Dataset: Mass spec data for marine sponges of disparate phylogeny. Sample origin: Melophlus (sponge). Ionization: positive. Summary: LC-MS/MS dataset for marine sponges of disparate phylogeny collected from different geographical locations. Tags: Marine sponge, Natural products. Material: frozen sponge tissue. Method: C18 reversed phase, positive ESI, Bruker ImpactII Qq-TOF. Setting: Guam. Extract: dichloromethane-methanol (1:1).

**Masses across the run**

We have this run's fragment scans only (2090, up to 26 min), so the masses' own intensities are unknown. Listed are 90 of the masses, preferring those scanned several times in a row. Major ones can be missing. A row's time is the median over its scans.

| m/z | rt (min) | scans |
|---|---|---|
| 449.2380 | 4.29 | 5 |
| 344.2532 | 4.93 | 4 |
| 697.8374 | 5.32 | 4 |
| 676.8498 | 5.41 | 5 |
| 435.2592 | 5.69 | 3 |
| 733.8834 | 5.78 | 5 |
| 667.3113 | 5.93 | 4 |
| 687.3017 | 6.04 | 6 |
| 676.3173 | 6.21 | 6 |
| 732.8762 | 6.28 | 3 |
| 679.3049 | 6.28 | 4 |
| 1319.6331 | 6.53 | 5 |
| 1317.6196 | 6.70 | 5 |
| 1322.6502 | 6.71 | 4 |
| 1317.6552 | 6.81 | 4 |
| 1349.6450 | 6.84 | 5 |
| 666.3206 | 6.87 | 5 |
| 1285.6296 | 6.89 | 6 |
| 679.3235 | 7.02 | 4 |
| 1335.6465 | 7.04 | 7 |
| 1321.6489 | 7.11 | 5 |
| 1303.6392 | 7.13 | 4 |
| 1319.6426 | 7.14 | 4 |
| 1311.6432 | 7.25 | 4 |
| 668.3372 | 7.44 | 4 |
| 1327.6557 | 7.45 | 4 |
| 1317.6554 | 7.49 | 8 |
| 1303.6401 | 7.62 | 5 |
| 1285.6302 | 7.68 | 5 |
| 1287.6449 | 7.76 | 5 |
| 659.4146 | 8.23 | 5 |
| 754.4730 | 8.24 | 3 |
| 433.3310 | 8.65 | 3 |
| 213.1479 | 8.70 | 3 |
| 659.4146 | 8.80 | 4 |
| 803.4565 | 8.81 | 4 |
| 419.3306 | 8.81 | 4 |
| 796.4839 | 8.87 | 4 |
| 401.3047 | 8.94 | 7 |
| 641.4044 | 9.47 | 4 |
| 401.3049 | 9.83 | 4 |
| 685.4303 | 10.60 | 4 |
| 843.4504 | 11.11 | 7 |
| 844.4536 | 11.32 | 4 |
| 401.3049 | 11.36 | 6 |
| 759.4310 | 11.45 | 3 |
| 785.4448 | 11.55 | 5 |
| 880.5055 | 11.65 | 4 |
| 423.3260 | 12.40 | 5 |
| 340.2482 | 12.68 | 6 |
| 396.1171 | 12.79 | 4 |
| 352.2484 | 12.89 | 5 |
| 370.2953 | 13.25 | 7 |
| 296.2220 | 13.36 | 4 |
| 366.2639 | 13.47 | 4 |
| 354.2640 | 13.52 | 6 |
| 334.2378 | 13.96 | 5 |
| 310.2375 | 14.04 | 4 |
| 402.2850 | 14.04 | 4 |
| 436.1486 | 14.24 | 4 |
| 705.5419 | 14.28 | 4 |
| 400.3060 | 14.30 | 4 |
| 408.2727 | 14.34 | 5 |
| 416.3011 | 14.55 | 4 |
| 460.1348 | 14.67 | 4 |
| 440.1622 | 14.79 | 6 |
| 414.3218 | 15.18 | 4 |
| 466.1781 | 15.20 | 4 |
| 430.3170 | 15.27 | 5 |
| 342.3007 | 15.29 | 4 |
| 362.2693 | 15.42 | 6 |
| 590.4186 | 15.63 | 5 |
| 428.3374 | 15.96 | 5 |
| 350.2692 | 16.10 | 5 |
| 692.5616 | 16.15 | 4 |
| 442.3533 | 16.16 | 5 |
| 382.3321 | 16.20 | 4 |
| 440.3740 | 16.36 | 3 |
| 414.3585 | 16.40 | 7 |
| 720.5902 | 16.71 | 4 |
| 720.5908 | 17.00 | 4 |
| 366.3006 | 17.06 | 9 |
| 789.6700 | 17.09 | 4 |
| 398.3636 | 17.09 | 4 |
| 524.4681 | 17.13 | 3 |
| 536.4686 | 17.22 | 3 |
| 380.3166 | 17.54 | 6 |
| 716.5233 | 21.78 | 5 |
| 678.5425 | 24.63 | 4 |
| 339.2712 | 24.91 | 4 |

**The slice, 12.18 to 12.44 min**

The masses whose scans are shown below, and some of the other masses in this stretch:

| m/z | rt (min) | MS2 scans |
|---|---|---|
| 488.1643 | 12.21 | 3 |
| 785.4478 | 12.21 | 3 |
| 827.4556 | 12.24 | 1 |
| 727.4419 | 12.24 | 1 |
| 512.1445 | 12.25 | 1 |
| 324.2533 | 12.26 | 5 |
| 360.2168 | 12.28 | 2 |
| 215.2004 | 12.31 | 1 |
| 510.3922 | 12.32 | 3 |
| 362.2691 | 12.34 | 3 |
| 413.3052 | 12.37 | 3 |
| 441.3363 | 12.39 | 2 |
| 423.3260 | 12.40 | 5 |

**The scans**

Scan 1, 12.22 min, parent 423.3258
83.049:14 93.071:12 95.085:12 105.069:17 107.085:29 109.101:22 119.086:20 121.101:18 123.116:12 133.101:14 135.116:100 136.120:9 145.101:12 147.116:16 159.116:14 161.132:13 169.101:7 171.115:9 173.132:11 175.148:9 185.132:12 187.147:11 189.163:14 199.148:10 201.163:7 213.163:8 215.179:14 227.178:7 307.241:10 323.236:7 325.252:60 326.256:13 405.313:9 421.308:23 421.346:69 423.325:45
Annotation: C29H43O2+; most likely C29H42O2 as [M+H]+. No structure assigned.
Fragment ions:
  83.049: C5H7O+
  93.071: C7H9+
  95.085: C7H11+
  105.069: C8H9+
  107.085: C8H11+
  109.101: C8H13+
  119.086: C9H11+
  121.101: C9H13+
  123.116: C9H15+
  133.101: C10H13+
  135.116: C10H15+
  145.101: C11H13+
  147.116: C11H15+
  159.116: C12H15+
  161.132: C12H17+
  169.101: C13H13+
  171.115: C13H15+
  173.132: C13H17+
  175.148: C13H19+
  185.132: C14H17+
  187.147: C14H19+
  189.163: C14H21+
  199.148: C15H19+
  201.163: C15H21+
  213.163: C16H21+
  215.179: C16H23+
  227.178: C17H23+
  307.241: C23H31+
  323.236: C23H31O+
  325.252: C23H33O+ (C6H10O lost)
  405.313: C29H41O+ (H2O lost)
  423.325: C29H43O2+ (precursor)

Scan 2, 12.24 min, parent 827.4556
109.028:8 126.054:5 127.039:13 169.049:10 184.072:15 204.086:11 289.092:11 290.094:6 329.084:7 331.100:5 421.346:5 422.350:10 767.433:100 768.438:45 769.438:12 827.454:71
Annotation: Best ion formula, uncertain: C44H68NaO13+.
Candidates for C44H68O13 [M+Na]+, with the chance of each:
  CC(=O)OC1CC2(C)C3(C)CCC4C(C)(CO)C(OC5OC(C)C(O)C(OC6C=C(O)C(O)C(CO)O6)C5O)CCC4(C)C3C=CC23OCC12CCC(C)(C)CC23 (in silico): 7%
  C=C1OC(=O)C(C(O)C(OC)C2C(C=C(CO)C3CCC(C)C(C(C)=CCC4OC(C)(C5CCC(C(O)CC)O5)CC4C)O3)CC(C)C(OC(C)=O)C2CO)C1=O (in silico): 4%
  something else: 89%
Fragment ions:
  109.028: C6H5O2+
  127.039: C6H7O3+
  169.049: C8H9O4+
  767.433: C42H64NaO11+ (C2H4O2 lost)
  827.454: C44H68NaO13+ (precursor)

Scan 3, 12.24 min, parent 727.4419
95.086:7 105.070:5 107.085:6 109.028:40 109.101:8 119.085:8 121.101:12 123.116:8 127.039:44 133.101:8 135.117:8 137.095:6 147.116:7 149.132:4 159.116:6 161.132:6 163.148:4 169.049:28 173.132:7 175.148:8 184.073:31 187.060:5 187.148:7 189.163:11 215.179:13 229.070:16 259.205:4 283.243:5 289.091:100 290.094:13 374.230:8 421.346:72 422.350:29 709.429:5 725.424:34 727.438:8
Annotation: Formula candidates: C42H63O10+ 0.46. Fragments with one fitting formula: 135.117 C10H15+, 133.101 C10H13+, 109.101 C8H13+, 95.086 C7H11+.

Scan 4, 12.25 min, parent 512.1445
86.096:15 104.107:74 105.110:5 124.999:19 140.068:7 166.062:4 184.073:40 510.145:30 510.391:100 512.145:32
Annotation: Fragments with one fitting formula: 104.107 C5H14NO+, 86.096 C5H12N+. Possible markers: 104.107 (choline).

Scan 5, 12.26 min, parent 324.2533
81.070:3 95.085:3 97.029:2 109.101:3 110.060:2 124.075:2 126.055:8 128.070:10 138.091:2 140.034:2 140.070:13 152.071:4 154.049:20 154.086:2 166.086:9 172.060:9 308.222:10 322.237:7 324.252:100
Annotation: C19H34NO3+; most likely C19H33NO3 as [M+H]+. No structure assigned. Class: Pyrrolidines.
Candidates for C19H33NO3 [M+H]+, with the chance of each:
  Melophlin O, CCC(C)CCCCCCCCC(O)=C1C(=O)C(C)N(C)C1=O: 15%
  Melophlin N, CC(C)CCCCCCCCCC(O)=C1C(=O)C(C)N(C)C1=O: 12%
  Melophlin C, CCCCCCCC(C)CCCC(O)=C1C(=O)C(C)N(C)C1=O: 9%
  melophlin B, CCCCCCCCC(C)CCC(O)=C1C(=O)C(C)N(C)C1=O: 6%
  something else: 58%
Fragment ions:
  81.070: C6H9+
  95.085: C7H11+
  97.029: C5H5O2+
  109.101: C8H13+
  110.060: C6H8NO+
  124.075: C7H10NO+
  128.070: C6H10NO2+
  138.091: C8H12NO+
  140.034: C6H6NO3+
  140.070: C7H10NO2+
  152.071: C8H10NO2+
  154.049: C7H8NO3+
  154.086: C8H12NO2+
  166.086: C9H12NO2+
  308.222: C18H30NO3+ (CH4 lost)
  324.252: C19H34NO3+ (precursor)

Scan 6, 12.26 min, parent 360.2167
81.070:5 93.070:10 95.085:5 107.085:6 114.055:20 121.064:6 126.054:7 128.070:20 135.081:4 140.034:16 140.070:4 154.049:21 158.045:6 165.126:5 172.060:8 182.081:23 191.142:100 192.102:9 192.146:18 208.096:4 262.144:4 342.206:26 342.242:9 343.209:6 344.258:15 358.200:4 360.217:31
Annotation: Composition C21H30NO4+; not identified further.
Fragment ions:
  81.070: C6H9+
  93.070: C7H9+
  95.085: C7H11+
  107.085: C8H11+
  114.055: C5H8NO2+
  121.064: C8H9O+
  128.070: C6H10NO2+
  135.081: C9H11O+
  140.034: C6H6NO3+
  140.070: C7H10NO2+
  154.049: C7H8NO3+
  158.045: C6H8NO4+
  165.126: C11H17O+
  172.060: C7H10NO4+
  182.081: C9H12NO3+
  191.142: C13H19O+
  192.102: C11H14NO2+
  208.096: C11H14NO3+
  262.144: C15H20NO3+ (C6H10O lost)
  342.206: C21H28NO3+ (H2O lost)
  360.217: C21H30NO4+ (precursor)

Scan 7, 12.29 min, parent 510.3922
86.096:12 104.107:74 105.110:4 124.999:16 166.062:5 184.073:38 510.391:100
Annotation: Lipid LPC O-18:0 (C26H56NO6P, [M+H]+), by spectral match. (ether lysophosphatidylcholine).
Fragment ions:
  86.096: C5H12N+
  104.107: C5H14NO+
  124.999: C2H6O4P+
  166.062: C5H13NO3P+
  184.073: C5H15NO4P+
  510.391: C26H57NO6P+ (precursor)

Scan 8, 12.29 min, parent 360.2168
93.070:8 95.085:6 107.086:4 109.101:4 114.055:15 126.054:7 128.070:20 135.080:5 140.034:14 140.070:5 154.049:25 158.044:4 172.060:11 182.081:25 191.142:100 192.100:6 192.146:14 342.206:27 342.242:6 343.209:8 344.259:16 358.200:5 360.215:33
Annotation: Composition C21H30NO4+; not identified further.
Fragment ions:
  93.070: C7H9+
  95.085: C7H11+
  107.086: C8H11+
  109.101: C8H13+
  114.055: C5H8NO2+
  128.070: C6H10NO2+
  135.080: C9H11O+
  140.034: C6H6NO3+
  140.070: C7H10NO2+
  154.049: C7H8NO3+
  158.044: C6H8NO4+
  172.060: C7H10NO4+
  182.081: C9H12NO3+
  191.142: C13H19O+
  192.100: C11H14NO2+
  342.206: C21H28NO3+ (H2O lost)
  360.215: C21H30NO4+ (precursor)

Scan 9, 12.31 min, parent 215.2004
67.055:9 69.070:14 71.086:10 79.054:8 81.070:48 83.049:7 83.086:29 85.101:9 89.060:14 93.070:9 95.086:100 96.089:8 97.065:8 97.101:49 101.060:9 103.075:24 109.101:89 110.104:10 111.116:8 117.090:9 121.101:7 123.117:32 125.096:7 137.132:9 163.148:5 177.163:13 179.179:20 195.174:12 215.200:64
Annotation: C13H27O2+; most likely C13H26O2 as [M+H]+. No structure assigned. Class: Fatty Acyls.
Fragment ions:
  67.055: C5H7+
  69.070: C5H9+
  71.086: C5H11+
  79.054: C6H7+
  81.070: C6H9+
  83.049: C5H7O+
  83.086: C6H11+
  85.101: C6H13+
  93.070: C7H9+
  95.086: C7H11+
  97.065: C6H9O+
  97.101: C7H13+
  101.060: C5H9O2+
  103.075: C5H11O2+
  109.101: C8H13+
  111.116: C8H15+
  117.090: C6H13O2+ (C7H14 lost)
  137.132: C10H17+
  163.148: C12H19+
  179.179: C13H23+ (2 H2O lost)
  215.200: C13H27O2+ (precursor)

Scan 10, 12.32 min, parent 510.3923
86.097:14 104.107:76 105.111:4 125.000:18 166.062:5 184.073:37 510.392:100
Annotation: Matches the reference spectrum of LPC O-18:0: C26H56NO6P, ion [M+H]+. Class: ether lysophosphatidylcholine.
Fragment ions:
  86.097: C5H12N+
  104.107: C5H14NO+
  125.000: C2H6O4P+
  166.062: C5H13NO3P+
  184.073: C5H15NO4P+
  510.392: C26H57NO6P+ (precursor)

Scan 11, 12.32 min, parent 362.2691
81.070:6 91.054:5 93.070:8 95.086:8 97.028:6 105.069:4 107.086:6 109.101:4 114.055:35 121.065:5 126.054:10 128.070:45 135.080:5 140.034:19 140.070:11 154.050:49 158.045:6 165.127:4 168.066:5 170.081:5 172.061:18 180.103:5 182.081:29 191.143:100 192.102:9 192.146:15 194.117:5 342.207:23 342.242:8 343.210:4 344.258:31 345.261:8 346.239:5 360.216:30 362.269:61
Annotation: C22H36NO3+; most likely C22H35NO3 as [M+H]+. No structure assigned.
Fragment ions:
  81.070: C6H9+
  91.054: C7H7+
  93.070: C7H9+
  95.086: C7H11+
  97.028: C5H5O2+
  105.069: C8H9+
  107.086: C8H11+
  109.101: C8H13+
  114.055: C5H8NO2+
  121.065: C8H9O+
  128.070: C6H10NO2+
  135.080: C9H11O+
  140.034: C6H6NO3+
  140.070: C7H10NO2+
  154.050: C7H8NO3+
  165.127: C11H17O+
  168.066: C8H10NO3+
  170.081: C8H12NO3+
  180.103: C10H14NO2+
  182.081: C9H12NO3+
  191.143: C13H19O+
  192.102: C11H14NO2+
  194.117: C11H16NO2+
  344.258: C22H34NO2+ (H2O lost)
  346.239: C21H32NO3+ (CH4 lost)
  362.269: C22H36NO3+ (precursor)

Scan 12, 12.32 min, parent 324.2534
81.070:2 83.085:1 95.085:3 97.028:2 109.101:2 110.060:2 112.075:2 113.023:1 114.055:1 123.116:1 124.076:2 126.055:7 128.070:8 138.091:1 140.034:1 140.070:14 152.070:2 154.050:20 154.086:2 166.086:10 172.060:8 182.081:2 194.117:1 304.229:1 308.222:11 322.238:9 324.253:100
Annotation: C19H34NO3+; most likely C19H33NO3 as [M+H]+. No structure assigned. Class: Pyrrolidines.
Candidates for C19H33NO3 [M+H]+, with the chance of each:
  Melophlin O, CCC(C)CCCCCCCCC(O)=C1C(=O)C(C)N(C)C1=O: 15%
  Melophlin N, CC(C)CCCCCCCCCC(O)=C1C(=O)C(C)N(C)C1=O: 12%
  Melophlin C, CCCCCCCC(C)CCCC(O)=C1C(=O)C(C)N(C)C1=O: 9%
  melophlin B, CCCCCCCCC(C)CCC(O)=C1C(=O)C(C)N(C)C1=O: 6%
  something else: 58%
Fragment ions:
  81.070: C6H9+
  83.085: C6H11+
  95.085: C7H11+
  97.028: C5H5O2+
  109.101: C8H13+
  110.060: C6H8NO+
  112.075: C6H10NO+
  113.023: C5H5O3+
  114.055: C5H8NO2+
  123.116: C9H15+
  124.076: C7H10NO+
  128.070: C6H10NO2+
  138.091: C8H12NO+
  140.034: C6H6NO3+
  140.070: C7H10NO2+
  152.070: C8H10NO2+
  154.050: C7H8NO3+
  154.086: C8H12NO2+
  166.086: C9H12NO2+
  182.081: C9H12NO3+
  194.117: C11H16NO2+
  308.222: C18H30NO3+ (CH4 lost)
  324.253: C19H34NO3+ (precursor)

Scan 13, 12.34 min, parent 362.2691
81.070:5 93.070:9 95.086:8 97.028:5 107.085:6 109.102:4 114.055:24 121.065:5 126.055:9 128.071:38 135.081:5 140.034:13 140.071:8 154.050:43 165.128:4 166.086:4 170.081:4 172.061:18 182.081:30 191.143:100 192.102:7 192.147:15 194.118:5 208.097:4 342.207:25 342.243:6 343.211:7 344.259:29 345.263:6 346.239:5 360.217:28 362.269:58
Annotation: C22H36NO3+; most likely C22H35NO3 as [M+H]+. No structure assigned.
Fragment ions:
  81.070: C6H9+
  93.070: C7H9+
  95.086: C7H11+
  97.028: C5H5O2+
  107.085: C8H11+
  109.102: C8H13+
  114.055: C5H8NO2+
  121.065: C8H9O+
  128.071: C6H10NO2+
  135.081: C9H11O+
  140.034: C6H6NO3+
  140.071: C7H10NO2+
  154.050: C7H8NO3+
  165.128: C11H17O+
  166.086: C9H12NO2+
  170.081: C8H12NO3+
  182.081: C9H12NO3+
  191.143: C13H19O+
  192.102: C11H14NO2+
  194.118: C11H16NO2+
  208.097: C11H14NO3+
  344.259: C22H34NO2+ (H2O lost)
  346.239: C21H32NO3+ (CH4 lost)
  362.269: C22H36NO3+ (precursor)

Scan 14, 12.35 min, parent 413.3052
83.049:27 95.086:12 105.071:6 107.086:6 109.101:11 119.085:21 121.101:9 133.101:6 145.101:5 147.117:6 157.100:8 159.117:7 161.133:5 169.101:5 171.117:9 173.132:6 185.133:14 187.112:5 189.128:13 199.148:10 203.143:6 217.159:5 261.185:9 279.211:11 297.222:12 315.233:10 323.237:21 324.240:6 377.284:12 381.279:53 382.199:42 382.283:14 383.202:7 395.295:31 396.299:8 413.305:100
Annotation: Composition C27H41O3+; not identified further. Class: Steroids and steroid derivatives.
Fragment ions:
  83.049: C5H7O+
  95.086: C7H11+
  105.071: C8H9+
  107.086: C8H11+
  109.101: C8H13+
  119.085: C9H11+
  121.101: C9H13+
  133.101: C10H13+
  145.101: C11H13+
  147.117: C11H15+
  157.100: C12H13+
  159.117: C12H15+
  161.133: C12H17+
  169.101: C13H13+
  171.117: C13H15+
  173.132: C13H17+
  185.133: C14H17+
  187.112: C13H15O+
  189.128: C13H17O+
  199.148: C15H19+
  203.143: C14H19O+
  217.159: C15H21O+
  261.185: C17H25O2+
  279.211: C21H27+
  297.222: C21H29O+
  315.233: C21H31O2+ (C6H10O lost)
  323.237: C23H31O+ (C4H10O2 lost)
  377.284: C27H37O+ (2 H2O lost)
  381.279: C26H37O2+ (CH4O lost)
  395.295: C27H39O2+ (H2O lost)
  413.305: C27H41O3+ (precursor)

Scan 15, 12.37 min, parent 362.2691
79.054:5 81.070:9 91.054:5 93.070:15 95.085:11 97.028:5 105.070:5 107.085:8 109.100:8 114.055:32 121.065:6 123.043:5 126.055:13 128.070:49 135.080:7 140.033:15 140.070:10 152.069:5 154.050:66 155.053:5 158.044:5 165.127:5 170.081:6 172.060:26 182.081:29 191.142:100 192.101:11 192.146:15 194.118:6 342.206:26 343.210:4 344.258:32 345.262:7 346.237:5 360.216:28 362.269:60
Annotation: C22H36NO3+; most likely C22H35NO3 as [M+H]+. No structure assigned.
Fragment ions:
  79.054: C6H7+
  81.070: C6H9+
  91.054: C7H7+
  93.070: C7H9+
  95.085: C7H11+
  97.028: C5H5O2+
  105.070: C8H9+
  107.085: C8H11+
  109.100: C8H13+
  114.055: C5H8NO2+
  121.065: C8H9O+
  123.043: C7H7O2+
  128.070: C6H10NO2+
  135.080: C9H11O+
  140.033: C6H6NO3+
  140.070: C7H10NO2+
  152.069: C8H10NO2+
  154.050: C7H8NO3+
  165.127: C11H17O+
  170.081: C8H12NO3+
  182.081: C9H12NO3+
  191.142: C13H19O+
  192.101: C11H14NO2+
  194.118: C11H16NO2+
  344.258: C22H34NO2+ (H2O lost)
  346.237: C21H32NO3+ (CH4 lost)
  362.269: C22H36NO3+ (precursor)

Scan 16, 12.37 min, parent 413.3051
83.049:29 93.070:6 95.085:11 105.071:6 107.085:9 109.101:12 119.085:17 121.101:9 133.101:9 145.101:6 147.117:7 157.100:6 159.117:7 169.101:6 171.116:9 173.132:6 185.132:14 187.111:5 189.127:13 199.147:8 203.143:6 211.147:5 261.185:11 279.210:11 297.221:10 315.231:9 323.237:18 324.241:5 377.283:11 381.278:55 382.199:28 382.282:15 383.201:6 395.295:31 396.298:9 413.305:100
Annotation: Composition C27H41O3+; not identified further. Class: Steroids and steroid derivatives.
Fragment ions:
  83.049: C5H7O+
  93.070: C7H9+
  95.085: C7H11+
  105.071: C8H9+
  107.085: C8H11+
  109.101: C8H13+
  119.085: C9H11+
  121.101: C9H13+
  133.101: C10H13+
  145.101: C11H13+
  147.117: C11H15+
  157.100: C12H13+
  159.117: C12H15+
  169.101: C13H13+
  171.116: C13H15+
  173.132: C13H17+
  185.132: C14H17+
  187.111: C13H15O+
  189.127: C13H17O+
  199.147: C15H19+
  203.143: C14H19O+
  211.147: C16H19+
  261.185: C17H25O2+
  279.210: C21H27+
  297.221: C21H29O+
  315.231: C21H31O2+ (C6H10O lost)
  323.237: C23H31O+ (C4H10O2 lost)
  377.283: C27H37O+ (2 H2O lost)
  381.278: C26H37O2+ (CH4O lost)
  395.295: C27H39O2+ (H2O lost)
  413.305: C27H41O3+ (precursor)

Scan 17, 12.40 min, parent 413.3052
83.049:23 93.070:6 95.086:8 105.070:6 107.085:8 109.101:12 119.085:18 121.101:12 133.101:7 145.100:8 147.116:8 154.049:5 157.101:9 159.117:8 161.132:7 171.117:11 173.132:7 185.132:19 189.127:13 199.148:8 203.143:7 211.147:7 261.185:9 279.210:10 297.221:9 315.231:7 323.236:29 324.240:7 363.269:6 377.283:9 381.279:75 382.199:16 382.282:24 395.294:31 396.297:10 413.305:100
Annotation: Composition C27H41O3+; not identified further.
Fragment ions:
  83.049: C5H7O+
  93.070: C7H9+
  95.086: C7H11+
  105.070: C8H9+
  107.085: C8H11+
  109.101: C8H13+
  119.085: C9H11+
  121.101: C9H13+
  133.101: C10H13+
  145.100: C11H13+
  147.116: C11H15+
  157.101: C12H13+
  159.117: C12H15+
  161.132: C12H17+
  171.117: C13H15+
  173.132: C13H17+
  185.132: C14H17+
  189.127: C13H17O+
  199.148: C15H19+
  203.143: C14H19O+
  211.147: C16H19+
  261.185: C17H25O2+
  279.210: C21H27+
  297.221: C21H29O+
  315.231: C21H31O2+ (C6H10O lost)
  323.236: C23H31O+ (C4H10O2 lost)
  363.269: C26H35O+
  377.283: C27H37O+ (2 H2O lost)
  381.279: C26H37O2+ (CH4O lost)
  395.294: C27H39O2+ (H2O lost)
  413.305: C27H41O3+ (precursor)

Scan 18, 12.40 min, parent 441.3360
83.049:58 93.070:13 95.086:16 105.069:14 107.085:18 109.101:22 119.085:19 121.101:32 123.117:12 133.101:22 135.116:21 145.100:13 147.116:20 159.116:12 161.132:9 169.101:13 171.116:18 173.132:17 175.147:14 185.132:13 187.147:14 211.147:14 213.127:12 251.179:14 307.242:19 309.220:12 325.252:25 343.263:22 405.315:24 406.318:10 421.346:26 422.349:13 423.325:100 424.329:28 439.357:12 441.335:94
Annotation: C29H45O3+; most likely C29H44O3 as [M+H]+. No structure assigned.
Fragment ions:
  83.049: C5H7O+
  93.070: C7H9+
  95.086: C7H11+
  105.069: C8H9+
  107.085: C8H11+
  109.101: C8H13+
  119.085: C9H11+
  121.101: C9H13+
  123.117: C9H15+
  133.101: C10H13+
  135.116: C10H15+
  145.100: C11H13+
  147.116: C11H15+
  159.116: C12H15+
  161.132: C12H17+
  169.101: C13H13+
  171.116: C13H15+
  173.132: C13H17+
  175.147: C13H19+
  185.132: C14H17+
  187.147: C14H19+
  211.147: C16H19+
  213.127: C15H17O+
  251.179: C19H23+
  307.242: C23H31+
  309.220: C22H29O+
  325.252: C23H33O+
  343.263: C23H35O2+ (C6H10O lost)
  405.315: C29H41O+ (2 H2O lost)
  423.325: C29H43O2+ (H2O lost)
  441.335: C29H45O3+ (precursor)

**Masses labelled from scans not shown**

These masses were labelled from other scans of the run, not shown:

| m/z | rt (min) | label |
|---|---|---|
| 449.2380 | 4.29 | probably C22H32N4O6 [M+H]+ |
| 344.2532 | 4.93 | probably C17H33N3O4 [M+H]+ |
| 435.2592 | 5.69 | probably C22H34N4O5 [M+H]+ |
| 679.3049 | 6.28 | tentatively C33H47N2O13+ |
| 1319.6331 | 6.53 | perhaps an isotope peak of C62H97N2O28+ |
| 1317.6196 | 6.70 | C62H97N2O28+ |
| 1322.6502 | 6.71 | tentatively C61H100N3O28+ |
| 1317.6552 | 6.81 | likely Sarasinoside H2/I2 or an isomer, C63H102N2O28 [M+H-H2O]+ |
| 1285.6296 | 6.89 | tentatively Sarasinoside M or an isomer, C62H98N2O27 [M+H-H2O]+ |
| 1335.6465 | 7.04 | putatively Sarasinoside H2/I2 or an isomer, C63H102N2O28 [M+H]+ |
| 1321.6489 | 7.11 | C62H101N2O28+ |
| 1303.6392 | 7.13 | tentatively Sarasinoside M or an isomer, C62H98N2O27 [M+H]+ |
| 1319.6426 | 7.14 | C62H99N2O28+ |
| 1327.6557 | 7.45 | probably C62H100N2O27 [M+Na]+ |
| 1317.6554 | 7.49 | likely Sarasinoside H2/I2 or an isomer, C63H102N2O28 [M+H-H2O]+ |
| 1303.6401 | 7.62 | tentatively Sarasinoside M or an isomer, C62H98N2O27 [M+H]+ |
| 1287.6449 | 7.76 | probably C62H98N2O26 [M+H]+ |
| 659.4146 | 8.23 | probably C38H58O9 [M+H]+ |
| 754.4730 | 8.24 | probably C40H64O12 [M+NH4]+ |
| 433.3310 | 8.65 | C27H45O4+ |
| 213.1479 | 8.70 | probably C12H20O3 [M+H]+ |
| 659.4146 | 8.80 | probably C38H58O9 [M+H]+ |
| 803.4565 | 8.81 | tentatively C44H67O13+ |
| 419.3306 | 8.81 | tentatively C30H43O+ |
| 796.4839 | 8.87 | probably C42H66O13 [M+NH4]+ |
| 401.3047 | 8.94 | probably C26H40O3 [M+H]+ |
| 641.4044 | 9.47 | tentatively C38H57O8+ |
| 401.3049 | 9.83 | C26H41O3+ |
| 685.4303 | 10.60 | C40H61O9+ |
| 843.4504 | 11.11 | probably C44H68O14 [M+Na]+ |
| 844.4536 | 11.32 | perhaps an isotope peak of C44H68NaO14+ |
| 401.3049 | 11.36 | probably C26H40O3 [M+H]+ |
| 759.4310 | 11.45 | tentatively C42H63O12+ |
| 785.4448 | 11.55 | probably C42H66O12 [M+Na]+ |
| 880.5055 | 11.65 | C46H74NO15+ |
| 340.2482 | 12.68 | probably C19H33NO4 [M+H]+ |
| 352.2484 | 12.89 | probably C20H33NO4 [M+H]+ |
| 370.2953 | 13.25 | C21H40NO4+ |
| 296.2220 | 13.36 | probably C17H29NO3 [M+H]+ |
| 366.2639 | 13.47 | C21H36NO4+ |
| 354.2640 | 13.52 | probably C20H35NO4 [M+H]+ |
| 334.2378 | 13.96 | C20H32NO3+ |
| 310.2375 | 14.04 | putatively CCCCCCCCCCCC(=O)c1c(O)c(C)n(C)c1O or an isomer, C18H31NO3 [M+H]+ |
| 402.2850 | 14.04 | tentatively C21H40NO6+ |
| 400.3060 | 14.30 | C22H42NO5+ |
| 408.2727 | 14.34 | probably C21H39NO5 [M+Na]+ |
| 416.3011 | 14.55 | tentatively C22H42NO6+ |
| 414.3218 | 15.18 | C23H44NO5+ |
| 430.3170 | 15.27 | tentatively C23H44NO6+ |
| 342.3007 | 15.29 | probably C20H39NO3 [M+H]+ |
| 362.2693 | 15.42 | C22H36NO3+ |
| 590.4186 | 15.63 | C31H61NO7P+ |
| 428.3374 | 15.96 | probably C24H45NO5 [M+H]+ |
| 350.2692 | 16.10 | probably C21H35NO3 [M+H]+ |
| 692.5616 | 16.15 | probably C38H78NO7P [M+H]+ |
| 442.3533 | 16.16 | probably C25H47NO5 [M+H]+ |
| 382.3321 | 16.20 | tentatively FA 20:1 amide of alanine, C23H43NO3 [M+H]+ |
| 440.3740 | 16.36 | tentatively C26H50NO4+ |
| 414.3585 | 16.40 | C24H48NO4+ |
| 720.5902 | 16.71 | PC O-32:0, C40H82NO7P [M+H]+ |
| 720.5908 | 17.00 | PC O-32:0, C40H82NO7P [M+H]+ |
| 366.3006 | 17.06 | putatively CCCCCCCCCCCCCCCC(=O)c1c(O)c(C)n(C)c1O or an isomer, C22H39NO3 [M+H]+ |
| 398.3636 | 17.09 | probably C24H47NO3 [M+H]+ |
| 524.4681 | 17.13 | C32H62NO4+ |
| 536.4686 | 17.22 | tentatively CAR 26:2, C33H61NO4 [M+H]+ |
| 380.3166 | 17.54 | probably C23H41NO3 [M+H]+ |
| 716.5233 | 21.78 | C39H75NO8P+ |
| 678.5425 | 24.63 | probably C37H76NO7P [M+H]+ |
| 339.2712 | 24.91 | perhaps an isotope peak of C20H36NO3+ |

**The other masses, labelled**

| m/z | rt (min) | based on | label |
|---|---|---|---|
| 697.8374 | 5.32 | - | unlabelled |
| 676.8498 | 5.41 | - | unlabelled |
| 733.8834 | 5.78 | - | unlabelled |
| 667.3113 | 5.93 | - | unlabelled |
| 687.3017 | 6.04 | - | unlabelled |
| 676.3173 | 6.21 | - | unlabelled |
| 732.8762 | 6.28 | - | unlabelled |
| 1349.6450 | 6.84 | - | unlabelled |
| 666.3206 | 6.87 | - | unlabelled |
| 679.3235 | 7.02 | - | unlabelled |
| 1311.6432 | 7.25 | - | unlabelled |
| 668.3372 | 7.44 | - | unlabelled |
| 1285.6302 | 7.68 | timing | probably [M+H-H2O]+ of the molecule that gives 1303.6401 (tentatively Sarasinoside M or an isomer) |
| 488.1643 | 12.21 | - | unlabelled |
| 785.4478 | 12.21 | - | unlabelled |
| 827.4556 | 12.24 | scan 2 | tentatively C44H68NaO13+ |
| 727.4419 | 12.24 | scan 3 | unlabelled |
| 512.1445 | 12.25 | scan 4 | unlabelled |
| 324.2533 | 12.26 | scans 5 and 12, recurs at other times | probably C19H33NO3 [M+H]+ (perhaps background, or a peak's tail) |
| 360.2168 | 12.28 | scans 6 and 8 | C21H30NO4+ |
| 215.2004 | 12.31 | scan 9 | probably C13H26O2 [M+H]+ |
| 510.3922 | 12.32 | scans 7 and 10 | putatively LPC O-18:0, C26H56NO6P [M+H]+ |
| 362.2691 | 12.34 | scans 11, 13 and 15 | probably C22H35NO3 [M+H]+ |
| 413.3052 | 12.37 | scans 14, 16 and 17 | C27H41O3+ |
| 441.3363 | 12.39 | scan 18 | probably C29H44O3 [M+H]+ |
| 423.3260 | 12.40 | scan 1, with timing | probably [M+H-H2O]+ of the molecule that gives 441.3363 (C29H44O3) |
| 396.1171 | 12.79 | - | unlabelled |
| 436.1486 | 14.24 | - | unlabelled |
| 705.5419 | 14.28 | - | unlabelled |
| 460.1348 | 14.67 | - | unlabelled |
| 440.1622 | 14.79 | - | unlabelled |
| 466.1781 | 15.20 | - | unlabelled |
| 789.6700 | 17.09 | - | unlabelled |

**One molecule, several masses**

- At 7.62 min, 2 masses probably come from one molecule, tentatively Sarasinoside M or an isomer (C62H98N2O27): 1303.6401 [M+H]+ and 1285.6302 [M+H-H2O]+.
- At 12.39 min, 2 masses probably come from one molecule, C29H44O3: 441.3363 [M+H]+ and 423.3260 [M+H-H2O]+.